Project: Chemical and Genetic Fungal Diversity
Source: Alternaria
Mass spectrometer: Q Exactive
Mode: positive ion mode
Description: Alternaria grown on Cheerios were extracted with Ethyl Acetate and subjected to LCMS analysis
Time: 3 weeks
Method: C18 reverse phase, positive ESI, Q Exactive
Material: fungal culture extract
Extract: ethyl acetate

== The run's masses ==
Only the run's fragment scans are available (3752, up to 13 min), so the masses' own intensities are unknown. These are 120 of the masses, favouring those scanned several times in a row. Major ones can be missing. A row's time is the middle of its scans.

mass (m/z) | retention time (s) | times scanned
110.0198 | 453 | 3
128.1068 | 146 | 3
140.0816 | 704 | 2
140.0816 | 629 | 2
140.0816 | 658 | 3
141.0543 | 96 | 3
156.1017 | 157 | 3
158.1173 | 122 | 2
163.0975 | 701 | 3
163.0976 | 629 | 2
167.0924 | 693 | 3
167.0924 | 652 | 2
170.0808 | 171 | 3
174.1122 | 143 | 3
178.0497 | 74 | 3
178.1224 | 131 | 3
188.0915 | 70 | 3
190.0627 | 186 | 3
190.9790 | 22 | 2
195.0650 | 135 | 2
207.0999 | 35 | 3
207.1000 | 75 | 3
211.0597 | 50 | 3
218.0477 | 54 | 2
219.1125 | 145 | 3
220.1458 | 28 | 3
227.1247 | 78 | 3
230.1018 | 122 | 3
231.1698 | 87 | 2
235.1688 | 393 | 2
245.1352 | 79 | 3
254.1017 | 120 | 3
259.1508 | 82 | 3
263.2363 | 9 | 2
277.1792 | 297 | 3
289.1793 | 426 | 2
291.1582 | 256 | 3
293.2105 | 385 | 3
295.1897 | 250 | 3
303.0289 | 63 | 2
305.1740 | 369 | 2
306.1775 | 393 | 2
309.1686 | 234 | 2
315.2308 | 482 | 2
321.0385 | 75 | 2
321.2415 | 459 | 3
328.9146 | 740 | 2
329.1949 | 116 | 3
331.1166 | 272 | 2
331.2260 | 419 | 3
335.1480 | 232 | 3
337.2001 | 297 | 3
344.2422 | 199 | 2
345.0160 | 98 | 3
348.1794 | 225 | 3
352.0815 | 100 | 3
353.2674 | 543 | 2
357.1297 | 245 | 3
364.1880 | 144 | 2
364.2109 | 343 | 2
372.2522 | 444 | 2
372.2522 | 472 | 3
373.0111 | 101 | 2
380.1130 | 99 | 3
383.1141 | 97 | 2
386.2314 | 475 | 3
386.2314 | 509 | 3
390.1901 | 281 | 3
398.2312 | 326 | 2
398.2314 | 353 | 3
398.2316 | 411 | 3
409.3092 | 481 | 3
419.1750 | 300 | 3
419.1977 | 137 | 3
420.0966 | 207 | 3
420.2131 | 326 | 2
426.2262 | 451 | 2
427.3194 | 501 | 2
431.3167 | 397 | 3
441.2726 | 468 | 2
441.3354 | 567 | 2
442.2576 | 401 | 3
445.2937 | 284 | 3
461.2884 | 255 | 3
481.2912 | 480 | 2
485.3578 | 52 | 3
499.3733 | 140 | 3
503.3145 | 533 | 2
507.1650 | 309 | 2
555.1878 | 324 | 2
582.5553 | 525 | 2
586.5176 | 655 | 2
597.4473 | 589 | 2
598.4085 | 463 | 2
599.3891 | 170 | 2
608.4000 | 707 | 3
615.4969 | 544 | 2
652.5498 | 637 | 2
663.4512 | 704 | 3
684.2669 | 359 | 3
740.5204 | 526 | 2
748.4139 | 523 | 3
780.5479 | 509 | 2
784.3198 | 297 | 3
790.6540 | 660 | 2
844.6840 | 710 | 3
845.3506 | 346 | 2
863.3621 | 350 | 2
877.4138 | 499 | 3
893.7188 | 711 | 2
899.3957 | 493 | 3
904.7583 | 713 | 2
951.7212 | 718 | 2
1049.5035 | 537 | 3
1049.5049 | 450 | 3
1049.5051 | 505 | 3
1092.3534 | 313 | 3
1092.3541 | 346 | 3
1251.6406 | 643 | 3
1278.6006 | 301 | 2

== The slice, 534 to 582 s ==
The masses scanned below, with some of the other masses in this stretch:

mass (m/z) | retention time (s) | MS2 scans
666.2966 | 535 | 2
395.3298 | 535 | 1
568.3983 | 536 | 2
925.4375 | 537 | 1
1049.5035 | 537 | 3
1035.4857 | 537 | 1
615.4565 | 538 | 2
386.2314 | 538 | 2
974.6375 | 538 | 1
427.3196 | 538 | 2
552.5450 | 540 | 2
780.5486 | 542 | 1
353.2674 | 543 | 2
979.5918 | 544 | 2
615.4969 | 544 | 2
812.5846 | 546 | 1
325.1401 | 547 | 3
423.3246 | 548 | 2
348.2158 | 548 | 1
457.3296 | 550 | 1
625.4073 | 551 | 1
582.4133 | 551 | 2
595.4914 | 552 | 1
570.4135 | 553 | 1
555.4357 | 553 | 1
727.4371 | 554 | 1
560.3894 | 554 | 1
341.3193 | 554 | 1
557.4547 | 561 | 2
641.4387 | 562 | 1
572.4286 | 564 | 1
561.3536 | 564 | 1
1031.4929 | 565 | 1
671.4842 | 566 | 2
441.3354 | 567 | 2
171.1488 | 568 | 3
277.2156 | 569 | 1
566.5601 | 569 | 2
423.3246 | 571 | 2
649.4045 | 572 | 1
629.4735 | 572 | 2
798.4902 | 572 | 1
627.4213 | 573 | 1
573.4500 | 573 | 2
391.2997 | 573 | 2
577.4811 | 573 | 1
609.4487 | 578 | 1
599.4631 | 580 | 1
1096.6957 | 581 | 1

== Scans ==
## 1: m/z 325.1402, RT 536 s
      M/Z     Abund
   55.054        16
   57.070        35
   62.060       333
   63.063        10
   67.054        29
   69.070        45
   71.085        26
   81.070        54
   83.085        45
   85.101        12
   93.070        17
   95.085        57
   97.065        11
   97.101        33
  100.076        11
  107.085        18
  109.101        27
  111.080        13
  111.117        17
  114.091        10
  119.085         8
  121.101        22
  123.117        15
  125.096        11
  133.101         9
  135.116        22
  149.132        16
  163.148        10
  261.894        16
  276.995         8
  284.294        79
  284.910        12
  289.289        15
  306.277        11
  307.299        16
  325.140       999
Ion formula C18H22NaO4+; adduct and structure open. This ion alone may not settle the call.

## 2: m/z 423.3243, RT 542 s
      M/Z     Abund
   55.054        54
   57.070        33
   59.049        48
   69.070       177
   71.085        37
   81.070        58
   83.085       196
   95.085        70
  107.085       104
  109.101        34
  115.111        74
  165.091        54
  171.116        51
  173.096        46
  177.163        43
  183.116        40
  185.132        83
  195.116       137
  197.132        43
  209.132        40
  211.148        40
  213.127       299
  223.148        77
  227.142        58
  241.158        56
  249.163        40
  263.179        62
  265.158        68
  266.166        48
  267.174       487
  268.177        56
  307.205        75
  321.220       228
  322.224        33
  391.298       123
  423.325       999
Ion formula probably C29H43O2+.
Peak formulas, by exact mass: 55.054 = C4H7+ | 57.070 = C4H9+ | 59.049 = C3H7O+ | 69.070 = C5H9+ | 71.085 = C5H11+ | 81.070 = C6H9+ | 83.085 = C6H11+ | 95.085 = C7H11+ | 107.085 = C8H11+ | 109.101 = C8H13+ | 115.111 = C7H15O+ | 165.091 = C10H13O2+ | 171.116 = C13H15+ | 173.096 = C12H13O+ | 177.163 = C13H21+ | 183.116 = C14H15+ | 185.132 = C14H17+ | 195.116 = C15H15+ | 197.132 = C15H17+ | 209.132 = C16H17+ | 211.148 = C16H19+ | 213.127 = C15H17O+ | 223.148 = C17H19+ | 227.142 = C16H19O+ (loss of C13H24O) | 241.158 = C17H21O+ (loss of C12H22O) | 249.163 = C19H21+ (loss of C10H22O2) | 263.179 = C20H23+ (loss of C9H20O2) | 265.158 = C19H21O+ (loss of C10H22O) | 267.174 = C19H23O+ (loss of C10H20O) | 307.205 = C22H27O+ (loss of C7H16O) | 321.220 = C23H29O+ (loss of C6H14O) | 391.298 = C28H39O+ (loss of CH4O) | 423.325 = C29H43O2+ precursor

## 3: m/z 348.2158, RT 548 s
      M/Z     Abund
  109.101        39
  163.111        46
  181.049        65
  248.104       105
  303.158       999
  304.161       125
Ion formula C20H30NO4+; adduct and structure open.
Peak formulas, by exact mass: 163.111 = C11H15O+ (loss of C9H15NO3) | 181.049 = C9H9O4+ (loss of C11H21N) | 248.104 = C14H16O4+• | 303.158 = C18H23O4+ (loss of C2H7N)

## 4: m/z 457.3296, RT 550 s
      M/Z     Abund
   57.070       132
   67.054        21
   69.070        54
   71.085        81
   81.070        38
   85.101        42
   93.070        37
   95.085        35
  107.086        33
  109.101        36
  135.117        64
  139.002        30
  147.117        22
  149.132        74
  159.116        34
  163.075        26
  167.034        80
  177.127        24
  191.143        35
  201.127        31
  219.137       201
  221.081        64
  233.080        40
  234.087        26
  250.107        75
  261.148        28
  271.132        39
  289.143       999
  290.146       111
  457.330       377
Ion formula probably C29H45O4+.
Peak formulas, by exact mass: 57.070 = C4H9+ | 69.070 = C5H9+ | 71.085 = C5H11+ | 85.101 = C6H13+ | 135.117 = C10H15+ | 149.132 = C11H17+ | 167.034 = C8H7O4+ | 219.137 = C14H19O2+ | 221.081 = C12H13O4+ | 233.080 = C13H13O4+ | 289.143 = C17H21O4+ (loss of C12H24) | 457.330 = C29H45O4+ precursor

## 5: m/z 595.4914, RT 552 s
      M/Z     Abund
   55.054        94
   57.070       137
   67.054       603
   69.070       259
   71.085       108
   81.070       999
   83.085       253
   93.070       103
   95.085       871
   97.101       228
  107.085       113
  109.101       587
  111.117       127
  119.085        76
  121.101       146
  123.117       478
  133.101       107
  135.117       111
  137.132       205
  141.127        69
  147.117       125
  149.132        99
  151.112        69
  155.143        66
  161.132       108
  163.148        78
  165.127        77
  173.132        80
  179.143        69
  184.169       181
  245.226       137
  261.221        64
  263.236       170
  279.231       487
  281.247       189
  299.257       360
Ion formula probably C36H67O6+.
Peak formulas, by exact mass: 55.054 = C4H7+ | 57.070 = C4H9+ | 67.054 = C5H7+ | 69.070 = C5H9+ | 71.085 = C5H11+ | 81.070 = C6H9+ | 83.085 = C6H11+ | 93.070 = C7H9+ | 95.085 = C7H11+ | 97.101 = C7H13+ | 107.085 = C8H11+ | 109.101 = C8H13+ | 111.117 = C8H15+ | 119.085 = C9H11+ | 121.101 = C9H13+ | 123.117 = C9H15+ | 133.101 = C10H13+ | 135.117 = C10H15+ | 137.132 = C10H17+ | 141.127 = C9H17O+ | 147.117 = C11H15+ | 149.132 = C11H17+ | 151.112 = C10H15O+ | 155.143 = C10H19O+ | 161.132 = C12H17+ | 163.148 = C12H19+ | 165.127 = C11H17O+ | 173.132 = C13H17+ | 179.143 = C12H19O+ | 245.226 = C18H29+ | 261.221 = C18H29O+ | 263.236 = C18H31O+ | 279.231 = C18H31O2+ | 281.247 = C18H33O2+ | 299.257 = C18H35O3+

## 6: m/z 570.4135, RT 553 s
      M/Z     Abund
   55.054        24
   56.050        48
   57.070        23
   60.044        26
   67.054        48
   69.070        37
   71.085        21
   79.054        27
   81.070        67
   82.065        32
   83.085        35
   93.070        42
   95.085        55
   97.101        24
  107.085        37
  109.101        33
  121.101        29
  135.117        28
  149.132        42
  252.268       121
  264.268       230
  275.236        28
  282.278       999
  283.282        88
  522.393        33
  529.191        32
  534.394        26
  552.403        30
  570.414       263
Ion formula C35H56NO5+; adduct and structure open.
Peak formulas, by exact mass: 56.050 = C3H6N+ | 67.054 = C5H7+ | 81.070 = C6H9+ | 93.070 = C7H9+ | 95.085 = C7H11+ | 149.132 = C11H17+ | 252.268 = C17H34N+ | 264.268 = C18H34N+ | 282.278 = C18H36NO+ | 570.414 = C35H56NO5+ precursor

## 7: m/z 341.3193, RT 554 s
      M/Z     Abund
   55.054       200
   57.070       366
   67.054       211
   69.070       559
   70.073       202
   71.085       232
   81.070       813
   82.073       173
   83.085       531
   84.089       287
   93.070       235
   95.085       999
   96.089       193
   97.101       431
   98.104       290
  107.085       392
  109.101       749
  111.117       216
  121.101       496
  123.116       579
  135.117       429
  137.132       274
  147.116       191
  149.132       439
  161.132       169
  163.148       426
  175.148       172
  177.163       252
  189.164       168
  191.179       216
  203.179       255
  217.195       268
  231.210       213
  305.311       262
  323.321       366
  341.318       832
Ion formula C25H41+; adduct and structure open.
Peak formulas, by exact mass: 55.054 = C4H7+ | 57.070 = C4H9+ | 67.054 = C5H7+ | 69.070 = C5H9+ | 71.085 = C5H11+ | 81.070 = C6H9+ | 83.085 = C6H11+ | 93.070 = C7H9+ | 95.085 = C7H11+ | 97.101 = C7H13+ | 107.085 = C8H11+ | 109.101 = C8H13+ | 111.117 = C8H15+ | 121.101 = C9H13+ | 123.116 = C9H15+ | 135.117 = C10H15+ | 137.132 = C10H17+ | 147.116 = C11H15+ (loss of C14H26) | 149.132 = C11H17+ (loss of C14H24) | 161.132 = C12H17+ (loss of C13H24) | 163.148 = C12H19+ (loss of C13H22) | 175.148 = C13H19+ (loss of C12H22) | 177.163 = C13H21+ (loss of C12H20) | 189.164 = C14H21+ (loss of C11H20) | 191.179 = C14H23+ (loss of C11H18) | 203.179 = C15H23+ (loss of C10H18) | 217.195 = C16H25+ (loss of C9H16) | 231.210 = C17H27+ (loss of C8H14) | 341.318 = C25H41+ precursor

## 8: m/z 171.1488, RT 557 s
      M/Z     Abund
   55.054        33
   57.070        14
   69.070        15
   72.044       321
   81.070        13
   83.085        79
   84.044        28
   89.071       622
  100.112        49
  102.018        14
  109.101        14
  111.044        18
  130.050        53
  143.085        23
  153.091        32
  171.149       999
Likely formula C9H18N2O ([M+H]+, ion C9H19N2O+).
Ranked candidates for C9H18N2O [M+H]+: 3-Cyclohexyl-1,1-dimethylurea, CN(C)C(=O)NC1CCCCC1, p=14% | other, p=86%
Peak formulas, by exact mass: 55.054 = C4H7+ (loss of C5H12N2O) | 72.044 = C3H6NO+ (loss of C6H13N) | 83.085 = C6H11+ (loss of C3H8N2O) | 84.044 = C4H6NO+ (loss of C5H13N) | 89.071 = C3H9N2O+ (loss of C6H10) | 100.112 = C6H14N+ (loss of C3H5NO) | 171.149 = C9H19N2O+ precursor

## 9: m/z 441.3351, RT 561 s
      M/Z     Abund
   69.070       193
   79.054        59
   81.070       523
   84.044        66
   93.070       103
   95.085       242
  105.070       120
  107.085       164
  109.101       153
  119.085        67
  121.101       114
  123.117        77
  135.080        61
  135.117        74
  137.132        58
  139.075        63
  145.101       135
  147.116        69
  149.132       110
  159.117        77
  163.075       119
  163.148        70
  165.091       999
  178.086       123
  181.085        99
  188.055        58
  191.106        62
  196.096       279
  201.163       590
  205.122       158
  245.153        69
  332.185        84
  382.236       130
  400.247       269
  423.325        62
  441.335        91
Ion formula C29H45O3+; adduct and structure open. Likely class: Prenol lipids.
Peak formulas, by exact mass: 69.070 = C5H9+ | 79.054 = C6H7+ | 81.070 = C6H9+ | 93.070 = C7H9+ | 95.085 = C7H11+ | 105.070 = C8H9+ | 107.085 = C8H11+ | 109.101 = C8H13+ | 119.085 = C9H11+ | 121.101 = C9H13+ | 123.117 = C9H15+ | 135.080 = C9H11O+ | 135.117 = C10H15+ | 137.132 = C10H17+ | 139.075 = C8H11O2+ | 145.101 = C11H13+ | 147.116 = C11H15+ | 149.132 = C11H17+ | 159.117 = C12H15+ | 163.075 = C10H11O2+ | 163.148 = C12H19+ | 165.091 = C10H13O2+ | 181.085 = C10H13O3+ | 191.106 = C12H15O2+ | 201.163 = C15H21+ | 205.122 = C13H17O2+ | 245.153 = C16H21O2+ (loss of C13H24O) | 423.325 = C29H43O2+ (loss of H2O) | 441.335 = C29H45O3+ precursor

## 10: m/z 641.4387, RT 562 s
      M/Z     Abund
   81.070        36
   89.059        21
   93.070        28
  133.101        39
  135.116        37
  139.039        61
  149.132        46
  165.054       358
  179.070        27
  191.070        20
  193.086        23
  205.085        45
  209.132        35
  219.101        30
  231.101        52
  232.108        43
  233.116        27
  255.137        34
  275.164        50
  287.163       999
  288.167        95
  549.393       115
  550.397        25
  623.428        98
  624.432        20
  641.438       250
Formula C39H60O7 ([M+H]+), rings plus double bonds: 10. No structure assigned.
Peak formulas, by exact mass: 139.039 = C7H7O3+ | 149.132 = C11H17+ | 165.054 = C9H9O3+ | 205.085 = C12H13O3+ | 231.101 = C14H15O3+ | 275.164 = C17H23O3+ | 287.163 = C18H23O3+ | 549.393 = C36H53O4+ (loss of C3H8O3) | 623.428 = C39H59O6+ (loss of H2O) | 641.438 = C39H61O7+ precursor

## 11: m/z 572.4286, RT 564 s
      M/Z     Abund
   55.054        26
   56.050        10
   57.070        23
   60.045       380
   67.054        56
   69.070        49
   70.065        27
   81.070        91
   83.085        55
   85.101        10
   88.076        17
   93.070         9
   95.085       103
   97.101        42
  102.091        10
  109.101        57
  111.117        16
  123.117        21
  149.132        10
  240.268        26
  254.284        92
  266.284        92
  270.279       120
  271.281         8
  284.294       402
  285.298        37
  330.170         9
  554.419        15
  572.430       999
Ion formula probably C35H58NO5+.
Peak formulas, by exact mass: 55.054 = C4H7+ | 57.070 = C4H9+ | 60.045 = C2H6NO+ | 67.054 = C5H7+ | 69.070 = C5H9+ | 70.065 = C4H8N+ | 81.070 = C6H9+ | 83.085 = C6H11+ | 88.076 = C4H10NO+ | 95.085 = C7H11+ | 97.101 = C7H13+ | 109.101 = C8H13+ | 123.117 = C9H15+ | 240.268 = C16H34N+ | 254.284 = C17H36N+ | 266.284 = C18H36N+ | 270.279 = C17H36NO+ | 284.294 = C18H38NO+ | 572.430 = C35H58NO5+ precursor

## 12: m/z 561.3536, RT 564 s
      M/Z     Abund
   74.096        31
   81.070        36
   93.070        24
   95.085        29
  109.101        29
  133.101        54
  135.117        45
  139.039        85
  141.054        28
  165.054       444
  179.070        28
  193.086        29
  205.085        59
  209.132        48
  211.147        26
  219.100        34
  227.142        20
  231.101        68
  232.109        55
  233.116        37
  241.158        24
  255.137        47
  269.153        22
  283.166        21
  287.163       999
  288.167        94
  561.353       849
Low-mass fragments fit 139.039 C7H7O3+, 133.101 C10H13+. Ranked ion formulas (unconfirmed): C31H49N2O7+, score 0.08.

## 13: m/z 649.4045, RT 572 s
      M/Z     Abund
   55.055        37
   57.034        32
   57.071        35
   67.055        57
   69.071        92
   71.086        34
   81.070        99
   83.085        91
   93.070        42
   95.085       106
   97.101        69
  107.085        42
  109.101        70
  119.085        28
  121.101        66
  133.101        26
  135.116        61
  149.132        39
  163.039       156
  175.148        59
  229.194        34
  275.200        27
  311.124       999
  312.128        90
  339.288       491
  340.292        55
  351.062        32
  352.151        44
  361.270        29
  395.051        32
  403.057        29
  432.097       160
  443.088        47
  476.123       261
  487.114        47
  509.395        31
Low-mass fragments fit 135.116 C10H15+, 121.101 C9H13+, 109.101 C8H13+, 97.101 C7H13+, 95.085 C7H11+, 83.085 C6H11+, 81.070 C6H9+. Ranked ion formulas (unconfirmed): C33H62O10P+, score 0.09.

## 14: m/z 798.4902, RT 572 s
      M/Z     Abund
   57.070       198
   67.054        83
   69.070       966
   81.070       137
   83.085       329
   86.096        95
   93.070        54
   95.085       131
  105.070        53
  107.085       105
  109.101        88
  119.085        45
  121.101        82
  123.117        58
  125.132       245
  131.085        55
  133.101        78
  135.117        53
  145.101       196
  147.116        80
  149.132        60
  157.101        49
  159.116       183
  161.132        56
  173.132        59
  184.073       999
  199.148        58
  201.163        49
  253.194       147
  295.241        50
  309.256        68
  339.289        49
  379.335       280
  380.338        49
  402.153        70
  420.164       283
Low-mass fragments fit 173.132 C13H17+, 161.132 C12H17+, 159.116 C12H15+, 149.132 C11H17+, 147.116 C11H15+, 145.101 C11H13+, 135.117 C10H15+, 133.101 C10H13+, 131.085 C10H11+, 125.132 C9H17+, 123.117 C9H15+, 121.101 C9H13+, 109.101 C8H13+, 107.085 C8H11+, 105.070 C8H9+, 95.085 C7H11+, 93.070 C7H9+, 86.096 C5H12N+, 83.085 C6H11+, 81.070 C6H9+, 69.070 C5H9+, 67.054 C5H7+, 57.070 C4H9+.

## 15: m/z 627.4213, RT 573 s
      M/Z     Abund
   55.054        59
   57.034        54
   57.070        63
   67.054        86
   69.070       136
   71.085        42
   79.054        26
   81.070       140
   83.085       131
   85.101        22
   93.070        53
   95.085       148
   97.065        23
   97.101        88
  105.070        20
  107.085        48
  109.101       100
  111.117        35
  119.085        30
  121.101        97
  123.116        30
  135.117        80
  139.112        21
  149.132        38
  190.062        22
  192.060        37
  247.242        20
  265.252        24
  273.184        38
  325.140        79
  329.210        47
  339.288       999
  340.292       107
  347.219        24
Ion formula probably C36H60NaO7+. This ion alone may not settle the call.
Peak formulas, by exact mass: 55.054 = C4H7+ | 57.034 = C3H5O+ | 57.070 = C4H9+ | 67.054 = C5H7+ | 69.070 = C5H9+ | 71.085 = C5H11+ | 81.070 = C6H9+ | 83.085 = C6H11+ | 93.070 = C7H9+ | 95.085 = C7H11+ | 97.101 = C7H13+ | 107.085 = C8H11+ | 109.101 = C8H13+ | 121.101 = C9H13+ | 135.117 = C10H15+ | 325.140 = C18H22NaO4+ | 329.210 = C21H29O3+ | 339.288 = C21H39O3+

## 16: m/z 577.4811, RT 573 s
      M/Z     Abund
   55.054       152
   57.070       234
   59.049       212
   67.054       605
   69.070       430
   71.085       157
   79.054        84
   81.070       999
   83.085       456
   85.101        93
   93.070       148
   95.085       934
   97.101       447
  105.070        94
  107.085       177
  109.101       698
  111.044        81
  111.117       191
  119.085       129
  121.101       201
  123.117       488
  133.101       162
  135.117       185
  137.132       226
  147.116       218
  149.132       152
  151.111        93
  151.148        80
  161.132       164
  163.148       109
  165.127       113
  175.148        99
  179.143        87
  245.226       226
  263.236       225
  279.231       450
Ion formula probably C36H65O5+. Likely class: Glycerolipids. This scan alone may not settle the call.
Peak formulas, by exact mass: 55.054 = C4H7+ | 57.070 = C4H9+ | 59.049 = C3H7O+ | 67.054 = C5H7+ | 69.070 = C5H9+ | 71.085 = C5H11+ | 79.054 = C6H7+ | 81.070 = C6H9+ | 83.085 = C6H11+ | 85.101 = C6H13+ | 93.070 = C7H9+ | 95.085 = C7H11+ | 97.101 = C7H13+ | 105.070 = C8H9+ | 107.085 = C8H11+ | 109.101 = C8H13+ | 111.044 = C6H7O2+ | 111.117 = C8H15+ | 119.085 = C9H11+ | 121.101 = C9H13+ | 123.117 = C9H15+ | 133.101 = C10H13+ | 135.117 = C10H15+ | 137.132 = C10H17+ | 147.116 = C11H15+ | 149.132 = C11H17+ | 151.111 = C10H15O+ | 151.148 = C11H19+ | 161.132 = C12H17+ | 163.148 = C12H19+ | 165.127 = C11H17O+ | 175.148 = C13H19+ | 179.143 = C12H19O+ | 245.226 = C18H29+ | 263.236 = C18H31O+ | 279.231 = C18H31O2+

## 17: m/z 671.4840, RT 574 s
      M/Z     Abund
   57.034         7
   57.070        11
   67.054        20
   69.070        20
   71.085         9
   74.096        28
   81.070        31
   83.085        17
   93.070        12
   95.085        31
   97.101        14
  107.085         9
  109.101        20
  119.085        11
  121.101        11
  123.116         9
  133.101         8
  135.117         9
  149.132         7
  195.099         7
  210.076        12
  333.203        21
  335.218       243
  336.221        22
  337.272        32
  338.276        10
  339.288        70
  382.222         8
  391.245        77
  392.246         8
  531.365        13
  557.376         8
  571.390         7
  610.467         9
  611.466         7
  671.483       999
Ion formula probably C39H68NaO7+.
Peak formulas, by exact mass: 57.070 = C4H9+ | 67.054 = C5H7+ | 69.070 = C5H9+ | 81.070 = C6H9+ | 83.085 = C6H11+ | 93.070 = C7H9+ | 95.085 = C7H11+ | 97.101 = C7H13+ | 109.101 = C8H13+ | 119.085 = C9H11+ | 121.101 = C9H13+ | 333.203 = C18H30NaO4+ | 335.218 = C18H32NaO4+ | 337.272 = C21H37O3+ | 339.288 = C21H39O3+ | 391.245 = C21H36NaO5+ | 531.365 = C30H52NaO6+ (loss of C9H16O) | 671.483 = C39H68NaO7+ precursor

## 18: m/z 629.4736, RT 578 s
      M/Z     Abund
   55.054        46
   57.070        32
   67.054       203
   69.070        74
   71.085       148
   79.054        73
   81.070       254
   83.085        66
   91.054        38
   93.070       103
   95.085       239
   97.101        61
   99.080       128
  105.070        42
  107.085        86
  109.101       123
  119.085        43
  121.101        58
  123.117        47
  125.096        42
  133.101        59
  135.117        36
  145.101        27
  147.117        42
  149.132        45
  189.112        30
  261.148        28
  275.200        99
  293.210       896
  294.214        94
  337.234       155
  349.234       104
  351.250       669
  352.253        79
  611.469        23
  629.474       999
Ion formula probably C39H65O6+. This scan alone may not settle the call.
Peak formulas, by exact mass: 55.054 = C4H7+ | 67.054 = C5H7+ | 69.070 = C5H9+ | 71.085 = C5H11+ | 79.054 = C6H7+ | 81.070 = C6H9+ | 83.085 = C6H11+ | 91.054 = C7H7+ | 93.070 = C7H9+ | 95.085 = C7H11+ | 97.101 = C7H13+ | 99.080 = C6H11O+ | 105.070 = C8H9+ | 107.085 = C8H11+ | 109.101 = C8H13+ | 119.085 = C9H11+ | 121.101 = C9H13+ | 123.117 = C9H15+ | 125.096 = C8H13O+ | 133.101 = C10H13+ | 147.117 = C11H15+ | 149.132 = C11H17+ | 275.200 = C18H27O2+ | 293.210 = C18H29O3+ | 629.474 = C39H65O6+ precursor

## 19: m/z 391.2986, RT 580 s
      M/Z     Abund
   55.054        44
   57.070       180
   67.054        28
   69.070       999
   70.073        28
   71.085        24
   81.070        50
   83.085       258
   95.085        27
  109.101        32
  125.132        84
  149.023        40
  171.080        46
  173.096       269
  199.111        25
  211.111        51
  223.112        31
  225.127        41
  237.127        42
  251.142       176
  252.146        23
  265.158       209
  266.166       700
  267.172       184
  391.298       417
Ranked ion formulas (unconfirmed): C28H39O+, score 0.82. Under C28H39O+: assigned product ions: 265.158 C19H21O+, 251.142 C18H19O+, 237.127 C17H17O+, 225.127 C16H17O+, 211.111 C15H15O+, 173.096 C12H13O+, 171.080 C12H11O+, 125.132 C9H17+, 83.085 C6H11+, 81.070 C6H9+, 69.070 C5H9+, 57.070 C4H9+, 55.054 C4H7+.

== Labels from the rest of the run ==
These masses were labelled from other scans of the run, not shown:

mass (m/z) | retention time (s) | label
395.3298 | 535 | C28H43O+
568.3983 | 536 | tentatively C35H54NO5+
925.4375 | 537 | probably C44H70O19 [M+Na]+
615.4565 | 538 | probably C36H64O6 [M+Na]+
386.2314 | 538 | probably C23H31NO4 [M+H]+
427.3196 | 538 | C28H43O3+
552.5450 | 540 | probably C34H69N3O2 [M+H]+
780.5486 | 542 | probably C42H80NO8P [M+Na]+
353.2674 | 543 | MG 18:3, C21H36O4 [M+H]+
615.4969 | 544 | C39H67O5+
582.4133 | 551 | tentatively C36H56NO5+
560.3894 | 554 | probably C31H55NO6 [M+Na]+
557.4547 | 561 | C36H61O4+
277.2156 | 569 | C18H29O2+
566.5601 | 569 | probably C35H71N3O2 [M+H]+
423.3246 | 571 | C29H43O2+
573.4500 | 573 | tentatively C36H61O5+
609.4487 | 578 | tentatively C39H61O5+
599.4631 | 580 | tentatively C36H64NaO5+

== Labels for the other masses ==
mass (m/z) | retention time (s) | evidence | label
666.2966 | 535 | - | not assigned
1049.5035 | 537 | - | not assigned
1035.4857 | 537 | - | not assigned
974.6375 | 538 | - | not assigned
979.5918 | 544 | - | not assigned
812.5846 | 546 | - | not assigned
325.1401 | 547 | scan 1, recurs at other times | probably C18H22NaO4+ (perhaps background, or a peak's tail)
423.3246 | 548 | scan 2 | tentatively C29H43O2+
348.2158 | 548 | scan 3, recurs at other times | C20H30NO4+ (perhaps background, or a peak's tail)
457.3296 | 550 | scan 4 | tentatively C29H45O4+
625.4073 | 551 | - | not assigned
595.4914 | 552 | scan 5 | tentatively C36H67O6+
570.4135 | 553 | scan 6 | C35H56NO5+
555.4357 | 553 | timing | probably [M+NH4]+ of the molecule that gives 560.3894 (C31H55NO6)
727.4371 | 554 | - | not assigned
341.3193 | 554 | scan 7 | C25H41+
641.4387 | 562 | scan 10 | probably C39H60O7 [M+H]+
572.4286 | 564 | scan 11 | tentatively C35H58NO5+
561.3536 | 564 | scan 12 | not assigned
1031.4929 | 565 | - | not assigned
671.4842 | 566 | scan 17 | tentatively C39H68NaO7+
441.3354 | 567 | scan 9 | C29H45O3+
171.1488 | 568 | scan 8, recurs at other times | probably C9H18N2O [M+H]+ (perhaps background, or a peak's tail)
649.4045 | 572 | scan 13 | not assigned
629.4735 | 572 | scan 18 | tentatively C39H65O6+
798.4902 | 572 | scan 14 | not assigned
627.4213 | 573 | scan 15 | tentatively C36H60NaO7+
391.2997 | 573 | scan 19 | not assigned
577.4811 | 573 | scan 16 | tentatively C36H65O5+
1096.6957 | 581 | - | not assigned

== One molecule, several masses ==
- At 554 s, 2 masses probably come from one molecule, C31H55NO6: 560.3894 [M+Na]+ and 555.4357 [M+NH4]+.